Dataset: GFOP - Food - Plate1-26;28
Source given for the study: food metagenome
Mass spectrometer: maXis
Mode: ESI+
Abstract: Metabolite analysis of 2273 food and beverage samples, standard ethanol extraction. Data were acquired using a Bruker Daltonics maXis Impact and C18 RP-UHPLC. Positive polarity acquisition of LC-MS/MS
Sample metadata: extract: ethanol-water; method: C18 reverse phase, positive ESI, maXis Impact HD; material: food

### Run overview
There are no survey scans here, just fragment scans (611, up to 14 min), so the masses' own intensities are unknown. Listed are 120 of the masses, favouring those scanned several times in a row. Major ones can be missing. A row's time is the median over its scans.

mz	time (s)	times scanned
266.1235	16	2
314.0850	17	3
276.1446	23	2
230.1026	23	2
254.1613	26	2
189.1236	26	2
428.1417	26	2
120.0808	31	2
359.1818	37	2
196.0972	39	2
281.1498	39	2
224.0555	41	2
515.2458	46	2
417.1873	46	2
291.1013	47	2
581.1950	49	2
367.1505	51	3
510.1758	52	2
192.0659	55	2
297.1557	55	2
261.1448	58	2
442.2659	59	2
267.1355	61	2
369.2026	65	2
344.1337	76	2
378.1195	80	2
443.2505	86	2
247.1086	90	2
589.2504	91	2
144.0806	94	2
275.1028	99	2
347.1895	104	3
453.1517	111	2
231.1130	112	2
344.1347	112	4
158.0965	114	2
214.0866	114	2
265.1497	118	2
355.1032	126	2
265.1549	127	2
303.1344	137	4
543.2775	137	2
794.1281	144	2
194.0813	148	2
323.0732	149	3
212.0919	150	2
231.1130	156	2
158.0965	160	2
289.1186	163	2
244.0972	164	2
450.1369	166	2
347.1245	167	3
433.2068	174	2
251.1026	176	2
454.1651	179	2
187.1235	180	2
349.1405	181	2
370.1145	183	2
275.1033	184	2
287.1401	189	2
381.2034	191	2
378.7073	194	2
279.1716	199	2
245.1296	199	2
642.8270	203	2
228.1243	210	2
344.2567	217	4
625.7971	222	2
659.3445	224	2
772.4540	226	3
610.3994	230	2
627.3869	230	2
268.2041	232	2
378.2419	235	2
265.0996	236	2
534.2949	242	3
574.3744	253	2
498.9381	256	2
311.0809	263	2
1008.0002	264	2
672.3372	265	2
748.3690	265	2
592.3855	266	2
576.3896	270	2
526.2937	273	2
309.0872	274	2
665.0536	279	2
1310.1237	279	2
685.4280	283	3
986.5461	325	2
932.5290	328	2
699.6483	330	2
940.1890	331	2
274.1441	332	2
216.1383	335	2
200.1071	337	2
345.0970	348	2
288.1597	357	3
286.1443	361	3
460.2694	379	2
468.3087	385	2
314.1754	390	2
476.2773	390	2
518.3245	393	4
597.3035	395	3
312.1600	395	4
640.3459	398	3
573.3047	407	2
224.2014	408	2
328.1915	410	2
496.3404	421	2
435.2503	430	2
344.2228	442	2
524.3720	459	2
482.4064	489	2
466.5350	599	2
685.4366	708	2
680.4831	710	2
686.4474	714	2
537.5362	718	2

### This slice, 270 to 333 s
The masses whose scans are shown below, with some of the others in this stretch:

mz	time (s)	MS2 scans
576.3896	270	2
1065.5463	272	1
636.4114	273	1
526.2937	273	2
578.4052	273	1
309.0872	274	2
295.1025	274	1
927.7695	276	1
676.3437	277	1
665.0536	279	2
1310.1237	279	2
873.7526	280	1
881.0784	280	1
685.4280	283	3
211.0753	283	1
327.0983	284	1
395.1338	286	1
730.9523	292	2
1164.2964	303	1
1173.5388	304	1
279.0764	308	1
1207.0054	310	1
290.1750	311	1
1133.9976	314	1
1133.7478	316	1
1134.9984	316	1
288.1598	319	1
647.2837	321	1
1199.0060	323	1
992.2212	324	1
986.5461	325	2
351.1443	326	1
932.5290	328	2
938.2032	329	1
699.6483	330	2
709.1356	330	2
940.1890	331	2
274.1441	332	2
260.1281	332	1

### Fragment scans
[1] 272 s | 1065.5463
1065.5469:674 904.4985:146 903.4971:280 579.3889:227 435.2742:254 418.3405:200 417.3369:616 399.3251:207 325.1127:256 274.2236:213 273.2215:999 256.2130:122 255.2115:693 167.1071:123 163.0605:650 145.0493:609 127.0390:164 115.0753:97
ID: The ion is C51H85O23+. Confidence 1.00.
Peak assignments: 1065.5469 C51H85O23+ (precursor); 903.4971 C45H75O18+; 435.2742 C25H39O6+; 417.3369 C27H45O3+; 399.3251 C27H43O2+; 325.1127 C12H21O10+; 273.2215 C19H29O+; 255.2115 C19H27+; 167.1071 C10H15O2+; 163.0605 C6H11O5+; 145.0493 C6H9O4+; 127.0390 C6H7O3+; 115.0753 C6H11O2+

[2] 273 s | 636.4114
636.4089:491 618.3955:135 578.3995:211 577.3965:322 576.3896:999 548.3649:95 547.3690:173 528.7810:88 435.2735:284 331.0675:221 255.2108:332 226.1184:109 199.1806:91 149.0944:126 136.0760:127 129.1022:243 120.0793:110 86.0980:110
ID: Best ion formula, uncertain: C35H58NO9+. Confidence 0.79.
Peak assignments: 636.4089 C35H58NO9+ (precursor); 577.3965 C33H55NO7+•; 576.3896 C33H54NO7+ loss of C2H4O2; 435.2735 C25H39O6+; 255.2108 C19H27+; 136.0760 C8H10NO+

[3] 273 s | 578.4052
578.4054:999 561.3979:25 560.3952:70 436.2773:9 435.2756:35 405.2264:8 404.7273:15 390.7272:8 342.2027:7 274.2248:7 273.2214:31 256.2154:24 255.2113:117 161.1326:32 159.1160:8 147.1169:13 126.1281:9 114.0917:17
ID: The ion is C33H56NO7+. Confidence 1.00. Class: Steroids and steroid derivatives.
Peak assignments: 578.4054 C33H56NO7+ (precursor); 560.3952 C33H54NO6+ loss of H2O; 435.2756 C25H39O6+; 405.2264 C23H33O6+; 273.2214 C19H29O+; 255.2113 C19H27+; 161.1326 C12H17+; 159.1160 C12H15+; 147.1169 C11H15+; 126.1281 C8H16N+; 114.0917 C6H12NO+

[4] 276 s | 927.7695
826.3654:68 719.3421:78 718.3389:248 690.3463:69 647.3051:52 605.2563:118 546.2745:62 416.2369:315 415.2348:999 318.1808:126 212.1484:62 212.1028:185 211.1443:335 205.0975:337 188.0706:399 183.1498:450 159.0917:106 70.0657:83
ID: Small ions: 159.0917 C10H11N2+, 70.0657 C4H8N+. Formula: undetermined. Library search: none.

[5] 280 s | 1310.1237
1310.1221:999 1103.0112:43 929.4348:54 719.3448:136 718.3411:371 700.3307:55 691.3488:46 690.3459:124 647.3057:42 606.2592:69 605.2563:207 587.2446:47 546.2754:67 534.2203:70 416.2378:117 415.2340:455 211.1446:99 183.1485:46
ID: Formula: undetermined. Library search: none.

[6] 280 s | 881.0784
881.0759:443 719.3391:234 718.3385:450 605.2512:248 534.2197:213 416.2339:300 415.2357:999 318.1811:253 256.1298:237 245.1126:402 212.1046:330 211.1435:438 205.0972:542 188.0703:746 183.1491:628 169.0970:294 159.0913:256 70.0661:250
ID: Small ions: 159.0913 C10H11N2+. Formula: undetermined. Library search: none.

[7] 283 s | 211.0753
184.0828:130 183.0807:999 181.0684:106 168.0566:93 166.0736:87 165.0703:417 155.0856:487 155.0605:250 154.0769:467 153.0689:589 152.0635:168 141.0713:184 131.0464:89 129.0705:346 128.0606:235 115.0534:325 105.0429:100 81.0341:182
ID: The ion is C14H11O2+. Another ion of the same compound would help confirm this. Confidence 0.95.
Peak assignments: 183.0807 C13H11O+ loss of CO; 165.0703 C13H9+ loss of CH2O2; 155.0856 C12H11+ loss of C2O2; 154.0769 C12H10+•; 129.0705 C10H9+ loss of C4H2O2; 115.0534 C9H7+ loss of C5H4O2; 81.0341 C5H5O+

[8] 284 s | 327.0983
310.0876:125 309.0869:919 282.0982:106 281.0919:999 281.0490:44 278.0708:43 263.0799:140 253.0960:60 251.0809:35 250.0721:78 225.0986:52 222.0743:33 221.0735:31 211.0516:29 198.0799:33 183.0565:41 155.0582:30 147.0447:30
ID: Likely formula C17H14N2O5 ([M+H]+, ion C17H15N2O5+). Confidence 0.99.
Peak assignments: 309.0869 C17H13N2O4+ loss of H2O; 281.0919 C16H13N2O3+ loss of CH2O2; 263.0799 C13H13NO5+•; 250.0721 C12H12NO5+ loss of C5H3N

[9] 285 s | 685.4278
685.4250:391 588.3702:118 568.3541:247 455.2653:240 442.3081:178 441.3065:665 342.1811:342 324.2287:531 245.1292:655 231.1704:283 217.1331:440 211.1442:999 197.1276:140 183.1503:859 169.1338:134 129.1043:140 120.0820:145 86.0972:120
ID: Likely formula C36H56N6O7 ([M+H]+, ion C36H57N6O7+). Confidence 0.94.
Peak assignments: 685.4250 C36H57N6O7+ (precursor); 568.3541 C34H44N6O2+•; 455.2653 C25H35N4O4+; 441.3065 C22H41N4O5+; 342.1811 C19H24N3O3+; 324.2287 C17H30N3O3+; 245.1292 C14H17N2O2+; 231.1704 C11H23N2O3+; 217.1331 C13H17N2O+; 211.1442 C11H19N2O2+; 183.1503 C10H19N2O+; 169.1338 C9H17N2O+; 86.0972 C5H12N+

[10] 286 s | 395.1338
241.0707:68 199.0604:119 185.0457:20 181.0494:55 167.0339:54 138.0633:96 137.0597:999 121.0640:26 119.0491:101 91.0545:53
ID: Likely formula C19H22O9 ([M+H]+, ion C19H23O9+). Confidence 0.97. Class: Phenols.
Peak assignments: 241.0707 C11H13O6+; 199.0604 C9H11O5+; 181.0494 C9H9O4+; 167.0339 C8H7O4+; 137.0597 C8H9O2+; 119.0491 C8H7O+; 91.0545 C7H7+

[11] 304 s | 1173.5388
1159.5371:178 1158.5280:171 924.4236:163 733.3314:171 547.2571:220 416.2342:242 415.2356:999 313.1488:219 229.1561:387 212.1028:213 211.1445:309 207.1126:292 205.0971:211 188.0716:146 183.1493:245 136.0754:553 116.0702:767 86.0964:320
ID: Small ions: 116.0702 C5H10NO2+, 86.0964 C5H12N+. Formula: undetermined. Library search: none.

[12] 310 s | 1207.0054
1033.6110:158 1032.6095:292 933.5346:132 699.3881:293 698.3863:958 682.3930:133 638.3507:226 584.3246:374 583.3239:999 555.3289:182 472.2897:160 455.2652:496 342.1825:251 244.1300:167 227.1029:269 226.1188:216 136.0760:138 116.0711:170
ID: Small ions: 136.0760 C8H10NO+, 116.0711 C5H10NO2+. Formula: undetermined. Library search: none.

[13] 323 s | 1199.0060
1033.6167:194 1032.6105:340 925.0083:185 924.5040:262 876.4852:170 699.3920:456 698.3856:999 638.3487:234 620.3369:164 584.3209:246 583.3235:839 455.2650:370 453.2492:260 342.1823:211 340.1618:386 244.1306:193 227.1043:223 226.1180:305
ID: Formula: undetermined. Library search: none.

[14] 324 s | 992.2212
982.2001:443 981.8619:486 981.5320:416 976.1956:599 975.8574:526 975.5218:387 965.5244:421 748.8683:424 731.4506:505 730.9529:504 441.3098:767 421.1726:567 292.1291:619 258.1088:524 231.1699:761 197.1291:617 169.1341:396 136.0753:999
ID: Small ions: 169.1341 C9H17N2O+. Formula: undetermined. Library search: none.

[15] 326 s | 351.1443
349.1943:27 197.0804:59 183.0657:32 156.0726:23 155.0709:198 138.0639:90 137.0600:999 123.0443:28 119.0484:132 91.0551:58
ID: Likely formula C18H22O7 ([M+H]+, ion C18H23O7+). Confidence 0.87. Class: Phenols.
Peak assignments: 197.0804 C10H13O4+; 155.0709 C8H11O3+; 137.0600 C8H9O2+; 119.0484 C8H7O+; 91.0551 C7H7+

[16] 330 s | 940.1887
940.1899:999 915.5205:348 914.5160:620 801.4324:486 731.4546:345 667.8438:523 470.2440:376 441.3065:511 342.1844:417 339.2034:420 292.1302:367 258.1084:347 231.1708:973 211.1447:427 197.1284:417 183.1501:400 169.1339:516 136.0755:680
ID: Small ions: 169.1339 C9H17N2O+, 136.0755 C8H10NO+. Formula: undetermined. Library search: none.

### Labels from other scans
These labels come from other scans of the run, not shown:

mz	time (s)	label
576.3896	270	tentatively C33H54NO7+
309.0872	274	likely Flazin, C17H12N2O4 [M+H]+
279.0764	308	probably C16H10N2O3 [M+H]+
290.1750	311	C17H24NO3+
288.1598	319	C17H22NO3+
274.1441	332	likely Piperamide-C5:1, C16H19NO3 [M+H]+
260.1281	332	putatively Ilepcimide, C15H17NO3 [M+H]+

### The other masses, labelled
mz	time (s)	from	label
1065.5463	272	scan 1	C51H85O23+
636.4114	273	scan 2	tentatively C35H58NO9+
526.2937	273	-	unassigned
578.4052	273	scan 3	C33H56NO7+
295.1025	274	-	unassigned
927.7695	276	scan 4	unassigned
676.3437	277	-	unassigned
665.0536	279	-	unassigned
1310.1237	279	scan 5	unassigned
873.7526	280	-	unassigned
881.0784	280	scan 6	unassigned
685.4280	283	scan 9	probably C36H56N6O7 [M+H]+
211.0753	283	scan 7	probably C14H11O2+
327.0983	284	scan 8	probably C17H14N2O5 [M+H]+
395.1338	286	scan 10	probably C19H22O9 [M+H]+
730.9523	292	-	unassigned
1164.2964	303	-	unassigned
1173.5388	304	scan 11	unassigned
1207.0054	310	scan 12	unassigned
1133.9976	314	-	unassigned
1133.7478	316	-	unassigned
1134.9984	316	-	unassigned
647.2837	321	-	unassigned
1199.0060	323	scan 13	unassigned
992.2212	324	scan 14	unassigned
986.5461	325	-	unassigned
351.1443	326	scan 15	probably C18H22O7 [M+H]+
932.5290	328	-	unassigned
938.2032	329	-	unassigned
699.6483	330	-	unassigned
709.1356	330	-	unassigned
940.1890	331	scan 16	unassigned